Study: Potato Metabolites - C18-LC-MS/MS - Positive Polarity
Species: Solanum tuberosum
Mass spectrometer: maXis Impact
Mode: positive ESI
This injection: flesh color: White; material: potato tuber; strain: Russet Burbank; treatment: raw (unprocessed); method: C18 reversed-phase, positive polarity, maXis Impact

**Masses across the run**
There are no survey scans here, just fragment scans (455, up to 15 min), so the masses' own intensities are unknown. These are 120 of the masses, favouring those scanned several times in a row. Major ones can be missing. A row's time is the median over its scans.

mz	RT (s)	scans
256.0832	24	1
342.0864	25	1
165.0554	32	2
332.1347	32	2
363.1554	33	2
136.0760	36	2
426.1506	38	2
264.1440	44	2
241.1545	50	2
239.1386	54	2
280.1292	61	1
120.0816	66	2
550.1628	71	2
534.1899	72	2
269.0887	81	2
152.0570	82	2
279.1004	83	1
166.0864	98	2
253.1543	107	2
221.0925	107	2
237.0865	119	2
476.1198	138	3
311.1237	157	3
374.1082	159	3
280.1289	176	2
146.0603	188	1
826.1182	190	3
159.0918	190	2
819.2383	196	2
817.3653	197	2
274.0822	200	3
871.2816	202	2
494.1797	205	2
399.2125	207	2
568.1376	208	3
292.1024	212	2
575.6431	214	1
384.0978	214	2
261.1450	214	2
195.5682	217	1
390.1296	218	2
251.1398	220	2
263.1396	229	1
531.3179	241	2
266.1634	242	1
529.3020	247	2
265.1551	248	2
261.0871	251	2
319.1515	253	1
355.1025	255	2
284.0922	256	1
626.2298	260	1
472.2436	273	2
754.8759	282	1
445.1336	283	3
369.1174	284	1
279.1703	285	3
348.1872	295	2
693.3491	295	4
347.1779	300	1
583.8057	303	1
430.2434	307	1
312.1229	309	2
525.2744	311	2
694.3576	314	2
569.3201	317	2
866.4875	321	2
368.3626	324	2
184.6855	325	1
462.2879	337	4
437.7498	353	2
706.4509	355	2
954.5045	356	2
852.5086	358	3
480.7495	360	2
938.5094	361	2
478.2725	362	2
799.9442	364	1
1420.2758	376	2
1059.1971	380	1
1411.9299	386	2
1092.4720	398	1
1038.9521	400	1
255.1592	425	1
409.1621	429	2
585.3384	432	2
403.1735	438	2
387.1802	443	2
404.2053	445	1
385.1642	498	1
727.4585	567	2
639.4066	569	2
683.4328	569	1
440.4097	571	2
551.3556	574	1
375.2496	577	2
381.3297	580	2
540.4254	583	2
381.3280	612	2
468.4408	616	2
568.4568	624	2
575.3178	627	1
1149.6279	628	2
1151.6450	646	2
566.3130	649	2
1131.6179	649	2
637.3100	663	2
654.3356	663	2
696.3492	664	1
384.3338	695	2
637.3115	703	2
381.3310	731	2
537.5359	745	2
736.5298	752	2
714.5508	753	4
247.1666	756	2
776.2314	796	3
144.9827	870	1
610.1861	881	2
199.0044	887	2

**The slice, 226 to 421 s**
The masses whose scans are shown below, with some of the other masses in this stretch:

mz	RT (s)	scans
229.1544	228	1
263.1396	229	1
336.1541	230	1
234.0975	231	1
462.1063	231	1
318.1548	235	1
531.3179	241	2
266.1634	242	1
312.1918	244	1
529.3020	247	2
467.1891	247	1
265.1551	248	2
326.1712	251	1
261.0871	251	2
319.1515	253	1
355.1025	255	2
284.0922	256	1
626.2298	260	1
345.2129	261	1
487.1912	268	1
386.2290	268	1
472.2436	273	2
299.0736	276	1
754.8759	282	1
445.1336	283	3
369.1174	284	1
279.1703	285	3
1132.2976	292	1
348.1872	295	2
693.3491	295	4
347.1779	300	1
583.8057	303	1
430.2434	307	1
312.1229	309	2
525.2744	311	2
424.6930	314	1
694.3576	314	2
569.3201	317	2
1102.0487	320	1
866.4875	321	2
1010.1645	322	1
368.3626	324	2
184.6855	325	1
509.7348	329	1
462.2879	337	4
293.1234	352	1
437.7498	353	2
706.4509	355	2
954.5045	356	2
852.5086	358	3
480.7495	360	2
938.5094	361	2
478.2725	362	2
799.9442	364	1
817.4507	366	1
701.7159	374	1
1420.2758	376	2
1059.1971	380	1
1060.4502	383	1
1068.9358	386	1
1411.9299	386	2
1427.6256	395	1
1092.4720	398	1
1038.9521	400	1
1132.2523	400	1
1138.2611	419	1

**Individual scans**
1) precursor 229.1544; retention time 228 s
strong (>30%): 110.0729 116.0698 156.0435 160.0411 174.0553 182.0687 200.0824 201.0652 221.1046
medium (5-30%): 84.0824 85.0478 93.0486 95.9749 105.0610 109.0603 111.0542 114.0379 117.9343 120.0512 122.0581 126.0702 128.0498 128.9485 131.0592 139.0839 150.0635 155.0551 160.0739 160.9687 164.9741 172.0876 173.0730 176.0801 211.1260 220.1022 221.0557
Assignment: Composition C11H21N2O3+; not identified further. A better scan would help confirm this. Much of the strong signal is not assigned to this ion.

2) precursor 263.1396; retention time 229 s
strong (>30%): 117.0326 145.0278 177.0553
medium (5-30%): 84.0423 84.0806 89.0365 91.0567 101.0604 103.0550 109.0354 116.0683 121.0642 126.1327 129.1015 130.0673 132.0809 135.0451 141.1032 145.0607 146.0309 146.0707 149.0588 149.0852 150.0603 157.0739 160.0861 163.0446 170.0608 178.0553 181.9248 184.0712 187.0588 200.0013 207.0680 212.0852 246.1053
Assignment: C14H19N2O3+; most likely C14H18N2O3 as [M+H]+. No structure assigned. Confidence 0.80.
Assigned peaks: m/z 177.0553 C10H9O3+ (C4H10N2 lost); m/z 170.0608 C11H8NO+; m/z 149.0588 C9H9O2+ (C5H10N2O lost); m/z 145.0607 C5H9N2O3+ (C9H10 lost); m/z 145.0278 C9H5O2+ (C5H14N2O lost); m/z 141.1032 C7H13N2O+ (C7H6O2 lost); m/z 135.0451 C8H7O2+ (C6H12N2O lost); m/z 132.0809 C9H10N+ (C5H9NO3 lost); m/z 129.1015 C6H13N2O+ (C8H6O2 lost); m/z 121.0642 C8H9O+ (C6H10N2O2 lost); m/z 117.0326 C8H5O+ (C6H14N2O2 lost); m/z 103.0550 C8H7+ (C6H12N2O3 lost); m/z 101.0604 C5H9O2+ (C9H10N2O lost); m/z 84.0806 C5H10N+ (C9H9NO3 lost)

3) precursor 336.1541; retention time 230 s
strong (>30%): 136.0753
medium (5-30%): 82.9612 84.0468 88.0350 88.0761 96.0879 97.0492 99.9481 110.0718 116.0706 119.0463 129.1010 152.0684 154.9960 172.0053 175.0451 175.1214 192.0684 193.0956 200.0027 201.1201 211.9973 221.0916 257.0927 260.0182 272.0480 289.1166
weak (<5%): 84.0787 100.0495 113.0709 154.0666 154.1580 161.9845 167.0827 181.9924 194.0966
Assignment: C16H22N3O5+; most likely C16H21N3O5 as [M+H]+. No structure assigned. A better scan would help confirm this. Confidence 0.78.
Ranked candidates for C16H21N3O5 [M+H]+: Gly-Tyr-Pro, NCC(=O)NC(Cc1ccc(O)cc1)C(=O)N1CCCC1C(=O)O, p=15%; Tyr-Gly-Pro, NC(Cc1ccc(O)cc1)C(=O)NCC(=O)N1CCCC1C(=O)O, p=7%; not listed, p=78%
Assigned peaks: m/z 289.1166 C15H17N2O4+ (CH5NO lost); m/z 257.0927 C14H13N2O3+; m/z 221.0916 C11H13N2O3+ (C5H9NO2 lost); m/z 167.0827 C8H11N2O2+ (C8H11NO3 lost); m/z 136.0753 C8H10NO+; m/z 116.0706 C5H10NO2+; m/z 113.0709 C5H9N2O+; m/z 110.0718 C5H8N3+; m/z 88.0761 C4H10NO+

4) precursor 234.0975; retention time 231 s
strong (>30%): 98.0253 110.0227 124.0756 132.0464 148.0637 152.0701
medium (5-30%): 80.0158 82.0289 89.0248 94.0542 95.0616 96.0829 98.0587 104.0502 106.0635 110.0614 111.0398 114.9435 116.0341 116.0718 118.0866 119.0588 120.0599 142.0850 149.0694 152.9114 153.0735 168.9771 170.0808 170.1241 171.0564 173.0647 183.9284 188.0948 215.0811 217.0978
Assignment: Composition C9H16NO6+; not identified further. A better scan would help confirm this.

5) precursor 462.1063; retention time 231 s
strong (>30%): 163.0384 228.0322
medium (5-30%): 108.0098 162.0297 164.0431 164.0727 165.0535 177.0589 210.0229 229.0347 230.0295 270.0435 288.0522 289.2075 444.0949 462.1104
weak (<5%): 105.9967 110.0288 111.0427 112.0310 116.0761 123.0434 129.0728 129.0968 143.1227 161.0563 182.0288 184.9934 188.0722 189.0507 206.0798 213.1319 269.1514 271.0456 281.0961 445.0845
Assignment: C18H24NO11S+; most likely C18H23NO11S as [M+H]+. No structure assigned. Confidence 0.87.
Assigned peaks: m/z 462.1104 C18H24NO11S+ (precursor); m/z 444.0949 C18H22NO10S+ (H2O lost); m/z 288.0522 C11H14NO6S+ (C7H10O5 lost); m/z 270.0435 C11H12NO5S+ (C7H12O6 lost); m/z 230.0295 C8H8NO7+; m/z 228.0322 C9H10NO4S+; m/z 213.1319 C12H21OS+; m/z 210.0229 C9H8NO3S+; m/z 182.0288 C4H8NO7+; m/z 177.0589 C7H13O3S+; m/z 163.0384 C9H7O3+; m/z 123.0434 C7H7O2+; m/z 105.9967 C2H4NO2S+

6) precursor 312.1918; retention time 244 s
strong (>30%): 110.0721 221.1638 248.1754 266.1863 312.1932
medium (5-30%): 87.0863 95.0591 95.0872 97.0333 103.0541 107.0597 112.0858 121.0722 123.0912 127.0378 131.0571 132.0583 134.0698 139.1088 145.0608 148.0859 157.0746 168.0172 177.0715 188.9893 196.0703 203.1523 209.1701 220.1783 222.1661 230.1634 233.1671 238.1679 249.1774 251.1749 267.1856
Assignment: C15H26N3O4+; most likely C15H25N3O4 as [M+H]+. No structure assigned. Confidence 0.86.
Ranked candidates for C15H25N3O4 [M+H]+: CCCCCC1OC(O)CC1n1cnc(CC(N)C(=O)O)c1, p=34%; not listed, p=66%
Assigned peaks: m/z 312.1932 C15H26N3O4+ (precursor); m/z 266.1863 C14H24N3O2+ (CH2O2 lost); m/z 251.1749 C14H23N2O2+ (CH3NO2 lost); m/z 248.1754 C14H22N3O+ (CH2O2 + H2O lost); m/z 238.1679 C13H22N2O2+•; m/z 221.1638 C13H21N2O+ (C2H5NO3 lost); m/z 145.0608 C5H9N2O3+ (C10H17NO lost); m/z 123.0912 C7H11N2+ (C8H15NO4 lost); m/z 110.0721 C5H8N3+; m/z 107.0597 C6H7N2+; m/z 103.0541 C8H7+

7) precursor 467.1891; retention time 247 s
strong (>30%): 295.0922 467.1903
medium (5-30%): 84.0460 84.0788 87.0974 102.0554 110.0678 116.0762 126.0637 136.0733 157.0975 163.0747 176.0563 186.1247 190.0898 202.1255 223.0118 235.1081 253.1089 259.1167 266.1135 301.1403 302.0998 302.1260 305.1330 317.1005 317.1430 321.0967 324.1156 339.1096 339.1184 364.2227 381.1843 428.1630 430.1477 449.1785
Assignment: Mass differences fit H2O to 449.1785. Fragments with one fitting formula: 102.0554 C4H8NO2+.

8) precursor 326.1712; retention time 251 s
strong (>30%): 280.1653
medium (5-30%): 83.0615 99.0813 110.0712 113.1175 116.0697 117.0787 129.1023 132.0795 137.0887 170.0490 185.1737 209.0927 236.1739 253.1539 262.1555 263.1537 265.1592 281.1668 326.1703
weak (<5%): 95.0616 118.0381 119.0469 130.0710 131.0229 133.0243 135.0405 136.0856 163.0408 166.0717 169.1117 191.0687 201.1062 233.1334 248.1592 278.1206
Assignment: Best ion formula, uncertain: C15H24N3O5+. Confidence 0.56. Class: Carboxylic acids and derivatives.
Assigned peaks: m/z 326.1703 C15H24N3O5+ (precursor); m/z 280.1653 C14H22N3O3+ (CH2O2 lost); m/z 262.1555 C14H20N3O2+ (CH2O2 + H2O lost); m/z 253.1539 C13H21N2O3+ (C2H3NO2 lost); m/z 209.0927 C10H13N2O3+ (C5H11NO2 lost); m/z 166.0717 C5H12NO5+ (C10H12N2 lost); m/z 129.1023 C6H13N2O+ (C9H11NO4 lost); m/z 116.0697 C5H10NO2+; m/z 110.0712 C5H8N3+; m/z 99.0813 C6H11O+; m/z 83.0615 C4H7N2+

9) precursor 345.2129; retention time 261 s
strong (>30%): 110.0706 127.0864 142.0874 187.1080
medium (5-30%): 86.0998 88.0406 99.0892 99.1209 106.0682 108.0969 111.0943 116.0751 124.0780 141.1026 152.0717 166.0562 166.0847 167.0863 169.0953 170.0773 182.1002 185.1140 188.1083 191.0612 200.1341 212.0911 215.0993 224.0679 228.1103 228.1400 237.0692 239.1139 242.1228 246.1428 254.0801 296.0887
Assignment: Best ion formula, uncertain: C15H29N4O5+. Confidence 0.52.
Assigned peaks: m/z 239.1139 C12H17NO4+•; m/z 228.1103 C10H16N2O4+•; m/z 212.0911 C10H14NO4+ (C5H15N3O lost); m/z 188.1083 C12H14NO+; m/z 187.1080 C8H15N2O3+ (C7H14N2O2 lost); m/z 170.0773 C3H12N3O5+ (C12H17N lost); m/z 167.0863 C13H11+; m/z 152.0717 C8H10NO2+ (C7H19N3O3 lost); m/z 141.1026 C7H13N2O+; m/z 127.0864 C6H11N2O+; m/z 110.0706 C5H8N3+

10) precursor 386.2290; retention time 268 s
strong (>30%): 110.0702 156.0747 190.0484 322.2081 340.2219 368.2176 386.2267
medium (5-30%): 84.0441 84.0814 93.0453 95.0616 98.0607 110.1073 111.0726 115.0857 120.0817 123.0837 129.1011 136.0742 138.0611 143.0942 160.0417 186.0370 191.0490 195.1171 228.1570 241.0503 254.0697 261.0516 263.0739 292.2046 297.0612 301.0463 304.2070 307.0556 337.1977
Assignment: Mass differences fit H2O to 368.2176, CH2O2 to 340.2219. Fragments with one fitting formula: 120.0817 C8H10N+, 115.0857 C5H11N2O+, 98.0607 C5H8NO+, 84.0814 C5H10N+, 84.0441 C4H6NO+. Often a marker: 120.0817 (phenylalanine immonium), 84.0814 (lysine or pipecolate immonium), 84.0441 (glutamate or glutamine fragment); isomers are possible.

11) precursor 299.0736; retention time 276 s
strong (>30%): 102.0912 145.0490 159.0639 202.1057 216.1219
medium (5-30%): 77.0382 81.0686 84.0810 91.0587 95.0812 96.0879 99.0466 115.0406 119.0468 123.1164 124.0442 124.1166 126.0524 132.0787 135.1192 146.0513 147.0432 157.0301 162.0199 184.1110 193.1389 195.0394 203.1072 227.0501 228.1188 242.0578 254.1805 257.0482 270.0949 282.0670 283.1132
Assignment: Fragments with one fitting formula: 84.0810 C5H10N+, 77.0382 C6H5+. Often a marker: 84.0810 (lysine or pipecolate immonium); isomers are possible.

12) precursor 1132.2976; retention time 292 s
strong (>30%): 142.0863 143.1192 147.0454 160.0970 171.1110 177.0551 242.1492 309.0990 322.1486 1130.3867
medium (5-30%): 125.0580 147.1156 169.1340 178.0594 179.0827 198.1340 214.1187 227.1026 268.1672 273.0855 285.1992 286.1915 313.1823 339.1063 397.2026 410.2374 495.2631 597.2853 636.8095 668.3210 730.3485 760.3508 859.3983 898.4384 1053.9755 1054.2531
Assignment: Mass differences fit C6H6 to 1054.2531. Fragments with one fitting formula: 169.1340 C9H17N2O+.

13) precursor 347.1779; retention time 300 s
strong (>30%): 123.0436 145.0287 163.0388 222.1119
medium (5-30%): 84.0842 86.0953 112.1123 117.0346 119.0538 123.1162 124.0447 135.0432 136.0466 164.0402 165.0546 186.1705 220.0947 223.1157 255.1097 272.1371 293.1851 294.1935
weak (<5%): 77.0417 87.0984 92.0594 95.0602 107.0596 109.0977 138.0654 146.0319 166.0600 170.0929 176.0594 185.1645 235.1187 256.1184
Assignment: Fragments with one fitting formula: 123.1162 C9H15+, 112.1123 C7H14N+.

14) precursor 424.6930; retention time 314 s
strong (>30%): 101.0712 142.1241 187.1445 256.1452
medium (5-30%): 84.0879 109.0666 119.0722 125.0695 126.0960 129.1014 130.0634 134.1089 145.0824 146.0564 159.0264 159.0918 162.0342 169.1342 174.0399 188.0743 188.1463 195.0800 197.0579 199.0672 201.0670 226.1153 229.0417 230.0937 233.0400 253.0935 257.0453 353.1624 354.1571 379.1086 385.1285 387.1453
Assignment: Fragments with one fitting formula: 169.1342 C9H17N2O+, 159.0918 C10H11N2+, 101.0712 C4H9N2O+. Often a marker: 159.0918 (tryptophan immonium); isomers are possible.

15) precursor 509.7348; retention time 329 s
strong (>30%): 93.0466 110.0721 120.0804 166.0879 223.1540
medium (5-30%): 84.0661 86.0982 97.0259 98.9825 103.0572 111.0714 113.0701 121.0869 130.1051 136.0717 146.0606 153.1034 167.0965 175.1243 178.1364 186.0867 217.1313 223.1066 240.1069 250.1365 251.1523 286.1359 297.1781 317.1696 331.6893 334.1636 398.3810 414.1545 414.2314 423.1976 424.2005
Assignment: Fragments with one fitting formula: 153.1034 C8H13N2O+, 121.0869 C5H13O3+, 120.0804 C8H10N+. Often a marker: 120.0804 (phenylalanine immonium); isomers are possible.

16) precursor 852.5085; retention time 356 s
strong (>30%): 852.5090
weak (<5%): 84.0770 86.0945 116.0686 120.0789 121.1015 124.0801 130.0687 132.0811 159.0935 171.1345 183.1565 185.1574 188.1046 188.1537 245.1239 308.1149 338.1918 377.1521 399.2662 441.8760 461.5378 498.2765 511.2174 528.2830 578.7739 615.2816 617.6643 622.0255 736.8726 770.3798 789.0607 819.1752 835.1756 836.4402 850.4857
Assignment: Fragments with one fitting formula: 132.0811 C9H10N+, 121.1015 C9H13+.

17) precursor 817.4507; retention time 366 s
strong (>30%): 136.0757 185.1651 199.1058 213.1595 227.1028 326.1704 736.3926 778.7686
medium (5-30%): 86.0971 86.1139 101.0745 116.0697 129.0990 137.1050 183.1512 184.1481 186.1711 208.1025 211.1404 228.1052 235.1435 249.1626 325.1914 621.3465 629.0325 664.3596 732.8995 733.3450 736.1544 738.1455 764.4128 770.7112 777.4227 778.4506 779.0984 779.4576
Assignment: Fragments with one fitting formula: 116.0697 C5H10NO2+, 86.0971 C5H12N+.

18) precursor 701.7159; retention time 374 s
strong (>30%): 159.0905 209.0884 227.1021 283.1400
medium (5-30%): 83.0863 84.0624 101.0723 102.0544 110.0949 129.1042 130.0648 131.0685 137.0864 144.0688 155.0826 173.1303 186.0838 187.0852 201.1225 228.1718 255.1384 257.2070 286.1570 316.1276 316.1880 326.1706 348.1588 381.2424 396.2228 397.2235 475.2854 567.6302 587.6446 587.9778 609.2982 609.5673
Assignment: Fragments with one fitting formula: 130.0648 C9H8N+, 102.0544 C4H8NO2+, 83.0863 C6H11+. Often a marker: 130.0648 (indole methylene); isomers are possible.

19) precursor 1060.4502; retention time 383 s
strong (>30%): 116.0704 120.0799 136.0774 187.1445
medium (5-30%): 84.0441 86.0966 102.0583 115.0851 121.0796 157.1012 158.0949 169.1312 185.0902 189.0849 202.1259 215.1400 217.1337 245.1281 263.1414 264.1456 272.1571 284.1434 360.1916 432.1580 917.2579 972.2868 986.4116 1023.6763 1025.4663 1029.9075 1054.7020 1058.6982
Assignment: Tentatively Ornipressin, NCCCC(NC(=O)C1CCCN1C(=O)C1CSSCC(N)C(=O)NC(Cc2ccc(O)cc2)C(=O)NC(Cc2ccccc2)C(=O)NC(CCC(N)=O)C(=O)NC(CC(N)=O)C(=O)N1)C(=O)NCC(N)=O or a related isomer (C45H63N13O12S2, [M+NH4]+). What was isolated is the M+1 isotope of that ion. Confidence 0.63.

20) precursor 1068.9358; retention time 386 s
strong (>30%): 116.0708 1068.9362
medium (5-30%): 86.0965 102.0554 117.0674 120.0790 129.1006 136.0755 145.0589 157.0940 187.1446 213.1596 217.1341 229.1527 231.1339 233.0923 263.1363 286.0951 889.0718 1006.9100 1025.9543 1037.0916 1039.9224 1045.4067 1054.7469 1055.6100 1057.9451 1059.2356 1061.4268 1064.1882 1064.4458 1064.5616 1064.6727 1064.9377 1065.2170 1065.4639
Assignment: Fragments with one fitting formula: 116.0708 C5H10NO2+, 102.0554 C4H8NO2+, 86.0965 C5H12N+. Often a marker: 86.0965 (leucine or isoleucine immonium); isomers are possible.

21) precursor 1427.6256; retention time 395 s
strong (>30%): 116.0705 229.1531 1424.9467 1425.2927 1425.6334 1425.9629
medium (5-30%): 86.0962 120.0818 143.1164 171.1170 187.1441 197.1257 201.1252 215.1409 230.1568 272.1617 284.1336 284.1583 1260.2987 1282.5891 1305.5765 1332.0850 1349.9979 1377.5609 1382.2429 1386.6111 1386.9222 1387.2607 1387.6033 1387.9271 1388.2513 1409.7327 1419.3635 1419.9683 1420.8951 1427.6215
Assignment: Fragments with one fitting formula: 171.1170 C13H15+, 120.0818 C8H10N+, 116.0705 C5H10NO2+, 86.0962 C5H12N+. Often a marker: 120.0818 (phenylalanine immonium), 86.0962 (leucine or isoleucine immonium); isomers are possible.

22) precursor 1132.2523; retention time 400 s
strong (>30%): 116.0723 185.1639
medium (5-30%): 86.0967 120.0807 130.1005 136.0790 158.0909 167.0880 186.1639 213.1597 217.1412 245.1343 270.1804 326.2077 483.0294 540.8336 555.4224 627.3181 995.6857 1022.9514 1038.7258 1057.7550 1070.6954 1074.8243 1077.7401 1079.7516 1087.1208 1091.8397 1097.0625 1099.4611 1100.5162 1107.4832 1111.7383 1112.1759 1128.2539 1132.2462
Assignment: Fragments with one fitting formula: 120.0807 C8H10N+, 86.0967 C5H12N+. Often a marker: 86.0967 (leucine or isoleucine immonium); isomers are possible.

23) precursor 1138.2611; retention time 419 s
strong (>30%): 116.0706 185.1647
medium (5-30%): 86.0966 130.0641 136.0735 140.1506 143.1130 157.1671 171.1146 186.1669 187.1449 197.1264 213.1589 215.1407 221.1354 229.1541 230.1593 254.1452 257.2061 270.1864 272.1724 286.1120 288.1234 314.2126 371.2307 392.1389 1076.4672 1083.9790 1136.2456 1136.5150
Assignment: Fragments with one fitting formula: 116.0706 C5H10NO2+, 86.0966 C5H12N+. Often a marker: 86.0966 (leucine or isoleucine immonium); isomers are possible.

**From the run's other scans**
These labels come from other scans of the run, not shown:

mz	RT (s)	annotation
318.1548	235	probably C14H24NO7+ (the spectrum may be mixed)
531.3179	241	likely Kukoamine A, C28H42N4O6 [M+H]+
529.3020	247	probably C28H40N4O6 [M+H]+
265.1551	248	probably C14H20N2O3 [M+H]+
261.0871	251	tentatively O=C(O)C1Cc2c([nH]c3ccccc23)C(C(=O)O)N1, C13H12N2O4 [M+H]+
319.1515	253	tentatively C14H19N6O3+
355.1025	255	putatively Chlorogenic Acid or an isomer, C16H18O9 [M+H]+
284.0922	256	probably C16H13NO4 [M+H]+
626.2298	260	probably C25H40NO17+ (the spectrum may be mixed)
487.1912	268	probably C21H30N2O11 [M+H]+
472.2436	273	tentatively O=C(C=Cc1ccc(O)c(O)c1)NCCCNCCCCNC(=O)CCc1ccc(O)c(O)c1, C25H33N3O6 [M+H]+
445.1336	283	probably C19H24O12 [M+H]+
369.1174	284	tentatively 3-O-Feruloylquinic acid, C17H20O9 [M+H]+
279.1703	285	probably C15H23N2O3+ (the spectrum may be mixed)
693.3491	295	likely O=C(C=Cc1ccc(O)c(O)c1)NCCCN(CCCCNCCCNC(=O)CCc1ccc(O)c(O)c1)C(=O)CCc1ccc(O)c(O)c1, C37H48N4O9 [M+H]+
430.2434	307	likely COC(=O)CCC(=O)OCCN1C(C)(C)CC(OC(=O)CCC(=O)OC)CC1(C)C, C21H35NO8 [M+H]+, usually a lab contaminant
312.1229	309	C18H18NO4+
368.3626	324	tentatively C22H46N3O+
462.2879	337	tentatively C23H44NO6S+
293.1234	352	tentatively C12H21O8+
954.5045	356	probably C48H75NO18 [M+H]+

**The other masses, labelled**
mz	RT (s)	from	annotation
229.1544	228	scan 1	probably C11H21N2O3+ (the spectrum may be mixed)
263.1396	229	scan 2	probably C14H18N2O3 [M+H]+
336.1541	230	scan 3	probably C16H21N3O5 [M+H]+
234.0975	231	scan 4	probably C9H16NO6+
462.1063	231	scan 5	probably C18H23NO11S [M+H]+
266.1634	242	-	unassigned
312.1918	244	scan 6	probably C15H25N3O4 [M+H]+
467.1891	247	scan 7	unassigned
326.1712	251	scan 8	tentatively C15H24N3O5+
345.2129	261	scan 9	tentatively C15H29N4O5+
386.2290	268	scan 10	unassigned
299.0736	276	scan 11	unassigned
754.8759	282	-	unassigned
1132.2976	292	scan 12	unassigned
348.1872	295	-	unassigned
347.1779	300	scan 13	unassigned
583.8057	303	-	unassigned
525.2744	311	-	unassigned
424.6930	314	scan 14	unassigned
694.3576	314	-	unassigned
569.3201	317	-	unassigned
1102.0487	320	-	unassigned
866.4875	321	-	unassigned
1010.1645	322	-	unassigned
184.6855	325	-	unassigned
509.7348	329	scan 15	unassigned
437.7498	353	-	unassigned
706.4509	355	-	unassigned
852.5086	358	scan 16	unassigned
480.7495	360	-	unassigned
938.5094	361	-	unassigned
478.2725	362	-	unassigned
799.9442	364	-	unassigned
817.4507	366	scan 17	unassigned
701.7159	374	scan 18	unassigned
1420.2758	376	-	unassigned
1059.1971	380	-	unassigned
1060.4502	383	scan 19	perhaps an isotope peak of C45H67N14O12S2+
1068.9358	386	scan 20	unassigned
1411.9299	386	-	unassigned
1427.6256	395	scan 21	unassigned
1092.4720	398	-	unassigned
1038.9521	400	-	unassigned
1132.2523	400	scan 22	unassigned
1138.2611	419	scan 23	unassigned